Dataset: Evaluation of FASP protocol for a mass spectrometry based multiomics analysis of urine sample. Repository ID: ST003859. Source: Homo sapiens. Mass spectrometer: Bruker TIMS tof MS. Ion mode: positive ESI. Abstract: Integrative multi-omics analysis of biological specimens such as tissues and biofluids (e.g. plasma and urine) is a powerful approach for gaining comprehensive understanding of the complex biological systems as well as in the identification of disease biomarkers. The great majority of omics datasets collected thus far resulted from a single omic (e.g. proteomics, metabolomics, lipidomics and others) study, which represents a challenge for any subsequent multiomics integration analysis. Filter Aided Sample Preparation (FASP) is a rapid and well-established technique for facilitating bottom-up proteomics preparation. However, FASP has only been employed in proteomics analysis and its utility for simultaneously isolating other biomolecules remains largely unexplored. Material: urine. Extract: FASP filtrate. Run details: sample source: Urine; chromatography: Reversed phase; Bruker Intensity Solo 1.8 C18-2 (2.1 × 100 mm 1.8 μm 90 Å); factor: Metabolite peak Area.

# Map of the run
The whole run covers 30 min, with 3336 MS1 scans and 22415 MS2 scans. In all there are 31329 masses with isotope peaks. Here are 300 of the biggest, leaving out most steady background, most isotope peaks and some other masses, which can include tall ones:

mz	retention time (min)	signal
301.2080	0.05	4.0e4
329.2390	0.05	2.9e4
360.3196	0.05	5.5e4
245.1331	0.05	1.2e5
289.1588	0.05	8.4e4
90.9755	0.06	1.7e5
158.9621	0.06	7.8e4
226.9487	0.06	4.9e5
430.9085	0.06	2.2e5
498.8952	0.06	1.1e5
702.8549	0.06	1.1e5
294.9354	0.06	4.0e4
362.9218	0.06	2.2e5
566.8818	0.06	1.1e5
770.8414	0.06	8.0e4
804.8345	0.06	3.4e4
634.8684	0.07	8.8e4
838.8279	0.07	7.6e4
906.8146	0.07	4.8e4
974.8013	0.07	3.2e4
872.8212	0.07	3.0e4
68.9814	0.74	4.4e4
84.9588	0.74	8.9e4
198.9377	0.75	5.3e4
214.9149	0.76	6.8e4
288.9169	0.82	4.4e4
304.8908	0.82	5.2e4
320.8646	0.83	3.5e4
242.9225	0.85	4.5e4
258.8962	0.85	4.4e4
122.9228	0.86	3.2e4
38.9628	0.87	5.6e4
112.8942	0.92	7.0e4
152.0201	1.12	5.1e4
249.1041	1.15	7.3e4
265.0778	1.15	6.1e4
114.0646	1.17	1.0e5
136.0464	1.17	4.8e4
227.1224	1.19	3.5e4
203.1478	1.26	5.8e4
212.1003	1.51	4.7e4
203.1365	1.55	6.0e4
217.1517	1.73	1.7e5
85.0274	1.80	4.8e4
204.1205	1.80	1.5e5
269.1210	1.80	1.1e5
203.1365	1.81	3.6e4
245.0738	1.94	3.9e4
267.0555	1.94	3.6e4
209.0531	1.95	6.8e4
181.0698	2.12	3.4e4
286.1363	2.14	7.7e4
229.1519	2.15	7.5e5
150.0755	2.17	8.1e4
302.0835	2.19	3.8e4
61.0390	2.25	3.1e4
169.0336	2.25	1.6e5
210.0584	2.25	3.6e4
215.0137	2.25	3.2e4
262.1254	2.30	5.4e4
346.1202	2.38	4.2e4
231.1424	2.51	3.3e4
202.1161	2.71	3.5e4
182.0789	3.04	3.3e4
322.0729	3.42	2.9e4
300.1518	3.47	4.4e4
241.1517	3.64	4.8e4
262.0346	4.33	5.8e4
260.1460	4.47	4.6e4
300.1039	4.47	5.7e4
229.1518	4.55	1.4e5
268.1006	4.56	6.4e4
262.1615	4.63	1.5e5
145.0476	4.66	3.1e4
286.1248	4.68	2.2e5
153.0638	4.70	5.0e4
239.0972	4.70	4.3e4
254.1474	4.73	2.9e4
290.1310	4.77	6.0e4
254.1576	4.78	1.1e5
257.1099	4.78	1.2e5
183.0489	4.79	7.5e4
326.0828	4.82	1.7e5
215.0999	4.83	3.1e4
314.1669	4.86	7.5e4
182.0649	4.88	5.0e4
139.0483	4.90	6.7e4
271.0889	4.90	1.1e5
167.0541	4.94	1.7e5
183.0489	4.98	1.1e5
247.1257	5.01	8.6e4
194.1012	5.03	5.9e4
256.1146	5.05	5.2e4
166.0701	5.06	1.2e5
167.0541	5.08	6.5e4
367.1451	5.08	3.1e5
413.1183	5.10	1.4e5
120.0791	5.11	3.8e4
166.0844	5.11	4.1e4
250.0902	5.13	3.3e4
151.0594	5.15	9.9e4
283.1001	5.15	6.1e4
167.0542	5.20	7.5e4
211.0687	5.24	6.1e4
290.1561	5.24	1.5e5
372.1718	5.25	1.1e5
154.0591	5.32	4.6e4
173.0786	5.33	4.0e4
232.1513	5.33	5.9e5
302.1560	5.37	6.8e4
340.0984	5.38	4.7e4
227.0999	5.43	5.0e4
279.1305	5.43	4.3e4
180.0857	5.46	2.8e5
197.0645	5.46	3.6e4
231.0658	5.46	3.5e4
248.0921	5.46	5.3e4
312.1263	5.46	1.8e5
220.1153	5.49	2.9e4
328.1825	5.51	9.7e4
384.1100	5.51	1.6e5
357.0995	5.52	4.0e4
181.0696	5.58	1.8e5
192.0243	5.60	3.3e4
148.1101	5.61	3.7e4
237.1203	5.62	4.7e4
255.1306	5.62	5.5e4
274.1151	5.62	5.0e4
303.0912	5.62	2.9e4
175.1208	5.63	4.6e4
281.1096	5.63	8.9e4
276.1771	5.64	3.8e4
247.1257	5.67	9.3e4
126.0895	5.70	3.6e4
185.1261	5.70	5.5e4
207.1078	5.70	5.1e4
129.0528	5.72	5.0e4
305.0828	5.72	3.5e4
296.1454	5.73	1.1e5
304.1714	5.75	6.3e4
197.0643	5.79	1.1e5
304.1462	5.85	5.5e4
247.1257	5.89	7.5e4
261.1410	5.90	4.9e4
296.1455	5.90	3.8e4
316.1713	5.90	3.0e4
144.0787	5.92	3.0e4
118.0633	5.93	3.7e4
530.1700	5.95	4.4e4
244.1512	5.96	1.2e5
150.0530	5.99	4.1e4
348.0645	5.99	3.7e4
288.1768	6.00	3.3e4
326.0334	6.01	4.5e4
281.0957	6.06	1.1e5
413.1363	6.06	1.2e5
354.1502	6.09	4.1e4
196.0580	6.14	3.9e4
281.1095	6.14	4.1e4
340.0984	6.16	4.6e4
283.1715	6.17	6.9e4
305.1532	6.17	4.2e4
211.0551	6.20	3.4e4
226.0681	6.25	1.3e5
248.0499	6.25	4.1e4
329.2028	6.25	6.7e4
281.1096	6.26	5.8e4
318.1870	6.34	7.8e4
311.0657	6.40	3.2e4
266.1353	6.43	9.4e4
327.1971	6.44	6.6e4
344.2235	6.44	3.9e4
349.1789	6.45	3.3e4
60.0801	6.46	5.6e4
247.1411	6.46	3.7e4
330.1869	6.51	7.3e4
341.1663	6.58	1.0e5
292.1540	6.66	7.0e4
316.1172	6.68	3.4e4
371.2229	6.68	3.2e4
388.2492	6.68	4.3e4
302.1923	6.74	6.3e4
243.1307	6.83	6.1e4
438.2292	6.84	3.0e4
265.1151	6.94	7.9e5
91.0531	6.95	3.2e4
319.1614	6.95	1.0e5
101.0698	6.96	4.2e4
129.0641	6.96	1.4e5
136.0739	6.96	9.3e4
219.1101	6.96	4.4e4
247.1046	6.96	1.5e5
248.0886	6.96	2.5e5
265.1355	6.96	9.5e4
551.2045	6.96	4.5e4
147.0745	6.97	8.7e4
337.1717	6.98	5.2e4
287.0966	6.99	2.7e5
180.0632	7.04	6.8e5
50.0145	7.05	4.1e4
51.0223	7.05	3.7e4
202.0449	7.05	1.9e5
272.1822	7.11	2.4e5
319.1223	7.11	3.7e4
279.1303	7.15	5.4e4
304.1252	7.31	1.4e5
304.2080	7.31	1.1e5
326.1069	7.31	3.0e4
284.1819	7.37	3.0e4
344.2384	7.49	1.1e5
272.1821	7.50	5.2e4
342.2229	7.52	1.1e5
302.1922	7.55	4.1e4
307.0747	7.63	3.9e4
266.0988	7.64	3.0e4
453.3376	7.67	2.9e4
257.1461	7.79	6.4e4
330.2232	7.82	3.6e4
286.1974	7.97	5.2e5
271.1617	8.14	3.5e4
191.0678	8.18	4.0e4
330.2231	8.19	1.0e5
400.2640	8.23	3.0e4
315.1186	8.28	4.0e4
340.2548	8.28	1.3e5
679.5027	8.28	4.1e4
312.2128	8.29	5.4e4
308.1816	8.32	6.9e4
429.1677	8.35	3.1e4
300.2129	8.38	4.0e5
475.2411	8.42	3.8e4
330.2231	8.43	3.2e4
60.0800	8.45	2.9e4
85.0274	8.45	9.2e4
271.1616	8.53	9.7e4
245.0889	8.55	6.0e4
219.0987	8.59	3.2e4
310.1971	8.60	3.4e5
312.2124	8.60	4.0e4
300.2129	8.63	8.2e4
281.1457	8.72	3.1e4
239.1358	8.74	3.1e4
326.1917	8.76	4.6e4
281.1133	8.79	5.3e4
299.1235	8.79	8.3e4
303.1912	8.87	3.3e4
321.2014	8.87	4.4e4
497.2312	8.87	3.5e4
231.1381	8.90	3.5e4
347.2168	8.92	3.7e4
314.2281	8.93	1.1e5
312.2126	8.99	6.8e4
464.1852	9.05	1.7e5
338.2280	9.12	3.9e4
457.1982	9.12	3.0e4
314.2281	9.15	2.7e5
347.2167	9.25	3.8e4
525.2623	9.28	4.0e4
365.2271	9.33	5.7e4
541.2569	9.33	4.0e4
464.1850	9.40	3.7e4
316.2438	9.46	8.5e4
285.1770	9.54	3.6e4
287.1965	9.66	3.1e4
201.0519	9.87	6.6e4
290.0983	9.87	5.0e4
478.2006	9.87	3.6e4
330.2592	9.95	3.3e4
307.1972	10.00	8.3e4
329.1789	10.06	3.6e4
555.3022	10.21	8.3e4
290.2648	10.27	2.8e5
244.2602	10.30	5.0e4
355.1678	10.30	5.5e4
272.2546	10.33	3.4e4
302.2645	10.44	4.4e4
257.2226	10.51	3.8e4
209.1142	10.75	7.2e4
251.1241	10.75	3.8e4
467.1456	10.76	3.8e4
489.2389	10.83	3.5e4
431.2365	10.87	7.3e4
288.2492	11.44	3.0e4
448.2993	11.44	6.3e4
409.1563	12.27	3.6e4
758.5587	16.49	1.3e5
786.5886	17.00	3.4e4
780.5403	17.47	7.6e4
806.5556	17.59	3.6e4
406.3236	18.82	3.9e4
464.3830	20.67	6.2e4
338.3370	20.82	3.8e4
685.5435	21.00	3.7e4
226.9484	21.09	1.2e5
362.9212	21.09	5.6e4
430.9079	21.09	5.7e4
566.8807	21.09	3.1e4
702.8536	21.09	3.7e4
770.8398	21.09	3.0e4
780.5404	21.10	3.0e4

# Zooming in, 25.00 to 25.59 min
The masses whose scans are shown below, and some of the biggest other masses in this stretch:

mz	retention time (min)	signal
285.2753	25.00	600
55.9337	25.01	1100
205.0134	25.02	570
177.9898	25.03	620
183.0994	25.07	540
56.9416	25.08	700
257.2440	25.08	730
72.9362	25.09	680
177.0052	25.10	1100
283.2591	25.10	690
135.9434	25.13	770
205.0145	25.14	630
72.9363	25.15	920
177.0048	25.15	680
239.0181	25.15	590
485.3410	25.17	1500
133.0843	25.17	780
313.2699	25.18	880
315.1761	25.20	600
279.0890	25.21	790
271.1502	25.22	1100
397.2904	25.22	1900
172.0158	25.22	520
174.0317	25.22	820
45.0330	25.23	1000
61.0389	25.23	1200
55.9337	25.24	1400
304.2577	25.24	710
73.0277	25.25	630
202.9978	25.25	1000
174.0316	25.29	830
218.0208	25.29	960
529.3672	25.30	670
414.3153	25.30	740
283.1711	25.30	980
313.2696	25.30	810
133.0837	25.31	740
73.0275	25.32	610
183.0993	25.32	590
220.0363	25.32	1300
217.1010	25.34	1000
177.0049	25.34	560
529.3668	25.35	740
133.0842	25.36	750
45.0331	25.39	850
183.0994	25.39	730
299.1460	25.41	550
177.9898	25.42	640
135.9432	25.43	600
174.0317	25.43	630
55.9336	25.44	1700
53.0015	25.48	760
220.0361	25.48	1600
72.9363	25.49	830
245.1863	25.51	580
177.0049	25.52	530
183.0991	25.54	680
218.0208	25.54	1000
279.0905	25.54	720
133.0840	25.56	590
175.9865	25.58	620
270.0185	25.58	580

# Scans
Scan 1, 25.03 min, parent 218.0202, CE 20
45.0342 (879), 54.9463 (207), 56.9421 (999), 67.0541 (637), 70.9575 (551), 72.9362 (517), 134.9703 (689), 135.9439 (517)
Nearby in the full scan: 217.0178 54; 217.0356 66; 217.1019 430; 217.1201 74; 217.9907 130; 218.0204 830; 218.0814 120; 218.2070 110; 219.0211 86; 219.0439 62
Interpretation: Likely inorganic or metal-containing ion.

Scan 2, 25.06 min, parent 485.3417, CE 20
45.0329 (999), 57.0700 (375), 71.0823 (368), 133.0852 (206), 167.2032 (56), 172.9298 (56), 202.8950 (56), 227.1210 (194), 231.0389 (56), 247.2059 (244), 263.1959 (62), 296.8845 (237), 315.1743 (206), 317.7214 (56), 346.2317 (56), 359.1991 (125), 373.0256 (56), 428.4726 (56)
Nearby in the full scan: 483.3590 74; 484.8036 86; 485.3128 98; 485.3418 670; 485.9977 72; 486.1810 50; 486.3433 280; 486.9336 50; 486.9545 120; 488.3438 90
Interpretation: Small ions: 57.0700 C4H9+, 45.0329 C2H5O+.

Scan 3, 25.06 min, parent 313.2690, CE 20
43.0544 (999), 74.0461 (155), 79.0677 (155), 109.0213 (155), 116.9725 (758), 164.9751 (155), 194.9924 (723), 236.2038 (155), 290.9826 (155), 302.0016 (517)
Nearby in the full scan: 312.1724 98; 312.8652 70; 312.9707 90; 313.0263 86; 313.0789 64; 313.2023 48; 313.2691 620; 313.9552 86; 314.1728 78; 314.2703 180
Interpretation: Ion formula probably C19H37O3+. A better scan would help confirm this. Some main peaks are unassigned, so the spectrum may be mixed.

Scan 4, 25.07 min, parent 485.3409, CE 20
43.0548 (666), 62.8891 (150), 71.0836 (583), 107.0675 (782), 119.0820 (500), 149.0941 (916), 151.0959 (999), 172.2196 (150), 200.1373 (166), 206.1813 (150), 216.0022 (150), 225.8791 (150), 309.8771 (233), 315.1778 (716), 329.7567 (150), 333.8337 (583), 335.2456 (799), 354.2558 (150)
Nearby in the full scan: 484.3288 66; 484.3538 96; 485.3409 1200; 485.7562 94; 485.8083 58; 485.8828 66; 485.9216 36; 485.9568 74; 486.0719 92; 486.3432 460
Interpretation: Small ions: 71.0836 C5H11+, 43.0548 C3H7+.

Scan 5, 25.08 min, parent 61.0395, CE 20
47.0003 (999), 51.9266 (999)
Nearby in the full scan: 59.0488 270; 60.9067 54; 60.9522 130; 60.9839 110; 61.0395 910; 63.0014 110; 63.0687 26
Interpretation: Ion formula probably CH5N2O+. A better scan would help confirm this. Some main peaks are unassigned, so the spectrum may be mixed.

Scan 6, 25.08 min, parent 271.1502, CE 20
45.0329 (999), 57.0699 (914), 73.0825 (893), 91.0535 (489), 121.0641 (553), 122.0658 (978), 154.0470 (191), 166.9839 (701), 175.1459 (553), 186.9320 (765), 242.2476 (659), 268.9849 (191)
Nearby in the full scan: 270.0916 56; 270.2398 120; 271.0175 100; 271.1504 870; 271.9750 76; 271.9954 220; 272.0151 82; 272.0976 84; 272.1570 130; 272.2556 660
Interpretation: Small ions: 57.0699 C4H9+, 45.0329 C2H5O+.

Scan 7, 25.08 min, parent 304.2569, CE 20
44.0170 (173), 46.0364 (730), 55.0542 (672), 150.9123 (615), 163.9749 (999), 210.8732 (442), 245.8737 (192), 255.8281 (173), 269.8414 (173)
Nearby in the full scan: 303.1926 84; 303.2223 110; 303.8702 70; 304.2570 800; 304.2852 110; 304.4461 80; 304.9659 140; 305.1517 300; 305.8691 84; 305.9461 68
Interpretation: Composition C18H35NNaO+; not identified further. Another ion of the same compound would help confirm this. Some main peaks are unassigned, so the spectrum may be mixed.

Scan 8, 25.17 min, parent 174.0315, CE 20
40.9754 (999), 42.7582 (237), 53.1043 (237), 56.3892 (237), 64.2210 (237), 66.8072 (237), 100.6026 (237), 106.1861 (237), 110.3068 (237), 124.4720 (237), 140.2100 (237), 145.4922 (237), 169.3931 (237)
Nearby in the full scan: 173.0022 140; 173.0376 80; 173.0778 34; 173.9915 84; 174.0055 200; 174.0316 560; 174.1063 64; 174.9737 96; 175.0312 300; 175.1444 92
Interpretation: Likely inorganic or metal-containing ion. A better scan would help confirm this.

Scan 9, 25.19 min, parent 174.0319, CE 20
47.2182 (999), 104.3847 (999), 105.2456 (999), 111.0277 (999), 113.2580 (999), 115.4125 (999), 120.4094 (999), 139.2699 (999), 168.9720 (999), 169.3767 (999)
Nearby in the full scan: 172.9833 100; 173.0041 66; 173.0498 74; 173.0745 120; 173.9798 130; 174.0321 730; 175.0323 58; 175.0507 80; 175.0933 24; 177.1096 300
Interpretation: Likely inorganic or metal-containing ion. A better scan would help confirm this.

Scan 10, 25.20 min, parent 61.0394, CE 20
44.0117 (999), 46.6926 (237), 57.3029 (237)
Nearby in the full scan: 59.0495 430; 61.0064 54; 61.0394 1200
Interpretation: Likely Urea, NC(N)=O (CH4N2O, [M+H]+). A better scan would help confirm this.
Possible structures for CH4N2O [M+H]+ (probability): Urea, NC(N)=O, p=0.74; not listed, p=0.26
Assigned peaks: 44.0117 CH2NO+

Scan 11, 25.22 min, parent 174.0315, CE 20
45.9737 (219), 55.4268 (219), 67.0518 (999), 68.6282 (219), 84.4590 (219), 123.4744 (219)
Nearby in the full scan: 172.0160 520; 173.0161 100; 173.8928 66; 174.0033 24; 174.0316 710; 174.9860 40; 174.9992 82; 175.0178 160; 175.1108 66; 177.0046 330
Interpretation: Likely inorganic or metal-containing ion. A better scan would help confirm this.

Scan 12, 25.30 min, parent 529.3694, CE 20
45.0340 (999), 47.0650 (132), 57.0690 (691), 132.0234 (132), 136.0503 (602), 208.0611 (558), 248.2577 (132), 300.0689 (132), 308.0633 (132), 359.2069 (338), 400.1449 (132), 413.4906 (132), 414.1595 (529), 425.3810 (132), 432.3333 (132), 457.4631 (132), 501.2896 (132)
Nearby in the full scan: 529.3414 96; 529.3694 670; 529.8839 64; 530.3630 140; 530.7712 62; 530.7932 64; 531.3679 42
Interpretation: Small ions: 57.0690 C4H9+, 45.0340 C2H5O+.

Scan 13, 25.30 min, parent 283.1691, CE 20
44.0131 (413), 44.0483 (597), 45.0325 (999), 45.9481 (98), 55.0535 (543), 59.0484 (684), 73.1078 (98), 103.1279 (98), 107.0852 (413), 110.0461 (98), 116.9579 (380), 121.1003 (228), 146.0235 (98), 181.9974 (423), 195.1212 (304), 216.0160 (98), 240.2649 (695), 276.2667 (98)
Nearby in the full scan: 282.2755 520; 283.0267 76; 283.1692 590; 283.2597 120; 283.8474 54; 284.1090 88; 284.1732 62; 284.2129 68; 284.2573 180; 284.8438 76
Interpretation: Small ions: 59.0484 C3H7O+, 55.0535 C4H7+, 45.0325 C2H5O+, 44.0483 C2H6N+.

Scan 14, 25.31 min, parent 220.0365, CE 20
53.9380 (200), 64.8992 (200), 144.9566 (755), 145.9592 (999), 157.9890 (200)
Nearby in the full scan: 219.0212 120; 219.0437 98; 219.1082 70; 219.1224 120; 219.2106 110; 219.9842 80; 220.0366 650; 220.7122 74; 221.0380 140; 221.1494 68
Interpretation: Likely inorganic or metal-containing ion.

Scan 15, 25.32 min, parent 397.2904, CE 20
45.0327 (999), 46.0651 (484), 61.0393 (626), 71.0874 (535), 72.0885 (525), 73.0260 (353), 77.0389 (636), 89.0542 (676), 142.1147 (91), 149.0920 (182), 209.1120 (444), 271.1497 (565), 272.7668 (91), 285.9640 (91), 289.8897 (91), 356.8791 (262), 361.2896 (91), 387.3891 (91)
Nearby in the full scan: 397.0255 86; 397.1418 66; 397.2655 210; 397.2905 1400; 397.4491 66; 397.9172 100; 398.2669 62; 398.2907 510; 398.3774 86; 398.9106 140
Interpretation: Small ions: 46.0651 C2H8N+, 45.0327 C2H5O+.

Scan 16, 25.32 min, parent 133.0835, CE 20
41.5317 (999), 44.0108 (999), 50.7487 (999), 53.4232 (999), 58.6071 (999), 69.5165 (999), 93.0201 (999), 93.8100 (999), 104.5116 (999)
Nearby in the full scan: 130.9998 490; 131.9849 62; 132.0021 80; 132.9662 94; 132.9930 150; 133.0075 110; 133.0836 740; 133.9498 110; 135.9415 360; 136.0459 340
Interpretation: Ion formula probably C6H13O3+. A better scan would help confirm this. Some main peaks are unassigned, so the spectrum may be mixed.

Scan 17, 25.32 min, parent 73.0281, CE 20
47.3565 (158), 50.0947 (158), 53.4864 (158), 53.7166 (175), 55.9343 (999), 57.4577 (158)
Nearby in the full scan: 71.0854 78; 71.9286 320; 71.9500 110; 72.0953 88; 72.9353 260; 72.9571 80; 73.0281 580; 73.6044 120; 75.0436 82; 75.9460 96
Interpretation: Ion formula probably C3H5O2+. May be an in-source fragment. Some main peaks are unassigned, so the spectrum may be mixed.

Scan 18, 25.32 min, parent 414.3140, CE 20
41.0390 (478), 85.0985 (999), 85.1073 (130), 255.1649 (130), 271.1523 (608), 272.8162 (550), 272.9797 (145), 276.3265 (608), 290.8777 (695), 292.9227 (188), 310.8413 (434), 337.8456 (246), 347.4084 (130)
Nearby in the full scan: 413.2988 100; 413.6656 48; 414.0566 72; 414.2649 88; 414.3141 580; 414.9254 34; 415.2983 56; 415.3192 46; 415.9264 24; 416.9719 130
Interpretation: Ion formula probably C23H44NO5+. A better scan would help confirm this. Some main peaks are unassigned, so the spectrum may be mixed.

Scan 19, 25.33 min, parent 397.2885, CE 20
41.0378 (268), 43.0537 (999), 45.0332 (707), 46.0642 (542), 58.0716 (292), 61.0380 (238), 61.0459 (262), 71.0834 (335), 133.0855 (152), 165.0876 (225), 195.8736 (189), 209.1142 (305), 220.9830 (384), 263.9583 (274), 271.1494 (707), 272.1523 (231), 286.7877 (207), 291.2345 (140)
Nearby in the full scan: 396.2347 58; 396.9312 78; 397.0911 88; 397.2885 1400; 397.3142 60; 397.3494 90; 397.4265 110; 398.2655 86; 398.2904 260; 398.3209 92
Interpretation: Small ions: 71.0834 C5H11+, 46.0642 C2H8N+, 45.0332 C2H5O+, 43.0537 C3H7+, 41.0378 C3H5+.

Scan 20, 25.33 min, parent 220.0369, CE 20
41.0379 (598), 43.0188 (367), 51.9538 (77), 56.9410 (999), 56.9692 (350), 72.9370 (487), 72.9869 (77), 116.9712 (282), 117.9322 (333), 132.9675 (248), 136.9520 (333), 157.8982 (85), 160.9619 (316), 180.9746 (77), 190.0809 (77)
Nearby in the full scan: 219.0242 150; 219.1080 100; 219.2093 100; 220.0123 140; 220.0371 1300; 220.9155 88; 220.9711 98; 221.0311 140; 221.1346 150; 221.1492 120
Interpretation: Likely inorganic or metal-containing ion.

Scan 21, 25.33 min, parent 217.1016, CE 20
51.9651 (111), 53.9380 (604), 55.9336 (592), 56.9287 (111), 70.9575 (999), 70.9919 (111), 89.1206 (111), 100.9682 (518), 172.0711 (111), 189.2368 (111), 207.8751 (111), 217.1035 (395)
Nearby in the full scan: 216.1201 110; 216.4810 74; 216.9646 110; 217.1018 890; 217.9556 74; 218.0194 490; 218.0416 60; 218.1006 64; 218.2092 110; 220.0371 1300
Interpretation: Likely inorganic or metal-containing ion. A better scan would help confirm this.

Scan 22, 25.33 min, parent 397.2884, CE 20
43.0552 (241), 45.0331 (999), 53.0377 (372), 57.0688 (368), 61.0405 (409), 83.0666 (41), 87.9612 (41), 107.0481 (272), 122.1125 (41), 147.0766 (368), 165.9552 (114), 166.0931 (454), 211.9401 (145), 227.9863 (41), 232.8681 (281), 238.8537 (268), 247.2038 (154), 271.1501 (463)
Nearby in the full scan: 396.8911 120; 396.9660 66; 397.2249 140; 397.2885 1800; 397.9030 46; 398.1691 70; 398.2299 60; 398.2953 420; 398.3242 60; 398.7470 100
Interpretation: Small ions: 57.0688 C4H9+, 45.0331 C2H5O+, 43.0552 C3H7+.

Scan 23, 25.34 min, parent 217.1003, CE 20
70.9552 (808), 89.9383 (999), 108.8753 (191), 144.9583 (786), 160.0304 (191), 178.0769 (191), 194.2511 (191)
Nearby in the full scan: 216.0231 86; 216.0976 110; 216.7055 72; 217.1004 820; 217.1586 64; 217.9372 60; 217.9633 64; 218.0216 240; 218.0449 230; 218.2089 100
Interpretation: Likely inorganic or metal-containing ion. A better scan would help confirm this.

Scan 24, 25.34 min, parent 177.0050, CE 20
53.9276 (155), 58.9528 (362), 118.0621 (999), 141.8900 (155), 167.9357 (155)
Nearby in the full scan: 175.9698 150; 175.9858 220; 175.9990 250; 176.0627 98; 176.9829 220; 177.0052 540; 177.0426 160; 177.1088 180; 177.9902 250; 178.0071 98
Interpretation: Likely inorganic or metal-containing ion. The spectrum may be mixed.

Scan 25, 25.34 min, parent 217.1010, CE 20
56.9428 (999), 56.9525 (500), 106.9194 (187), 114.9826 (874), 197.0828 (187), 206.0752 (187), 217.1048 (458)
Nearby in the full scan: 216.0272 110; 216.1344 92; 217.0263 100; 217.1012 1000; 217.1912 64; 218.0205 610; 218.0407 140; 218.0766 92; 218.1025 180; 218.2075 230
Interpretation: Likely inorganic or metal-containing ion. A better scan would help confirm this.

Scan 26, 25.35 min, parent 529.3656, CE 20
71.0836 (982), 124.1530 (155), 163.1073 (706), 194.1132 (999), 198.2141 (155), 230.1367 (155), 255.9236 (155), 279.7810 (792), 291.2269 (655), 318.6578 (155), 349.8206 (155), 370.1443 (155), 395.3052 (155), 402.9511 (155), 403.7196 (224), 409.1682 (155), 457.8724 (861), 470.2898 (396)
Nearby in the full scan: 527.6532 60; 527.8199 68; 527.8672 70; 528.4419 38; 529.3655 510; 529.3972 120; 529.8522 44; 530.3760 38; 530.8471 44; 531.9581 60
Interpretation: Precursor loses C3H9N to 470.2898. Small ions: 71.0836 C5H11+.

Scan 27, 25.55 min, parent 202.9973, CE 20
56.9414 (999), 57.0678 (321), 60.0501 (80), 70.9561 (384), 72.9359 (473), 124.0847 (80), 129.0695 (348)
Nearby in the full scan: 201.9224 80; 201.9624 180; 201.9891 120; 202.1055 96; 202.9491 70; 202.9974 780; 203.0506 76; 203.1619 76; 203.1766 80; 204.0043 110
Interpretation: Likely inorganic or metal-containing ion. A better scan would help confirm this.

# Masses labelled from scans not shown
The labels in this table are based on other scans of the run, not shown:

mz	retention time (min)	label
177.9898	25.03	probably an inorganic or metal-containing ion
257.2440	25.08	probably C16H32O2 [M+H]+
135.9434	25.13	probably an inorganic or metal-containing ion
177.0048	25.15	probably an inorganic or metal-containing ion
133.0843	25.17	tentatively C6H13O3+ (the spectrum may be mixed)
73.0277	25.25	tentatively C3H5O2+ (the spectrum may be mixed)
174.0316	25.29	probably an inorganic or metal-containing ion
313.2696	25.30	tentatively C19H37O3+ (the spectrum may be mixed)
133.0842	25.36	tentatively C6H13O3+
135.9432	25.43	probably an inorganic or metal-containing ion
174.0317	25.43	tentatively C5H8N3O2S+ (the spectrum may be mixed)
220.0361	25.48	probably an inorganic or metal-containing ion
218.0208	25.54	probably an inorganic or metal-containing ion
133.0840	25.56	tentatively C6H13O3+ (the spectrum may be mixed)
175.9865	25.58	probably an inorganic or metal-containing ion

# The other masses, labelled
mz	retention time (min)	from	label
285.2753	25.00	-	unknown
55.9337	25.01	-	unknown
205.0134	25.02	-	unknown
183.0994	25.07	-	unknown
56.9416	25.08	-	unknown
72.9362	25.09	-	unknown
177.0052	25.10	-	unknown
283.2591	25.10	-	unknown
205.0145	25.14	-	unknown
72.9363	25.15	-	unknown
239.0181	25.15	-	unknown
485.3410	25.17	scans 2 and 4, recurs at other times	unknown (perhaps background, or a peak's tail)
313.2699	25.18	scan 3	tentatively C19H37O3+ (the spectrum may be mixed)
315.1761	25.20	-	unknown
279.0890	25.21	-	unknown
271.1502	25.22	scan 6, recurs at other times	unknown (perhaps background, or a peak's tail)
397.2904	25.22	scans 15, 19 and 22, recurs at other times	unknown (perhaps background, or a peak's tail)
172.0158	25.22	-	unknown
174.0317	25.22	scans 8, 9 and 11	probably an inorganic or metal-containing ion
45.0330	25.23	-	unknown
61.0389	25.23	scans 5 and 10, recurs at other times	likely Urea, CH4N2O [M+H]+ (perhaps background, or a peak's tail)
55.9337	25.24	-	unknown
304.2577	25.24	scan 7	probably C18H35NNaO+ (the spectrum may be mixed)
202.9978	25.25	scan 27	probably an inorganic or metal-containing ion
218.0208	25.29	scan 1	probably an inorganic or metal-containing ion
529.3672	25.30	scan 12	unknown
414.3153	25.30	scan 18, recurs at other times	tentatively C23H44NO5+ (the spectrum may be mixed) (perhaps background, or a peak's tail)
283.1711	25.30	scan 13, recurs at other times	unknown (perhaps background, or a peak's tail)
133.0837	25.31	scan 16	tentatively C6H13O3+ (the spectrum may be mixed)
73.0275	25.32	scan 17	tentatively C3H5O2+ (the spectrum may be mixed)
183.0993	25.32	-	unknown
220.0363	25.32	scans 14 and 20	probably an inorganic or metal-containing ion
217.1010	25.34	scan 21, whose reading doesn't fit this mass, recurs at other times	unknown (perhaps background, or a peak's tail)
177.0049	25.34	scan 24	probably an inorganic or metal-containing ion
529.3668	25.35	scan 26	unknown
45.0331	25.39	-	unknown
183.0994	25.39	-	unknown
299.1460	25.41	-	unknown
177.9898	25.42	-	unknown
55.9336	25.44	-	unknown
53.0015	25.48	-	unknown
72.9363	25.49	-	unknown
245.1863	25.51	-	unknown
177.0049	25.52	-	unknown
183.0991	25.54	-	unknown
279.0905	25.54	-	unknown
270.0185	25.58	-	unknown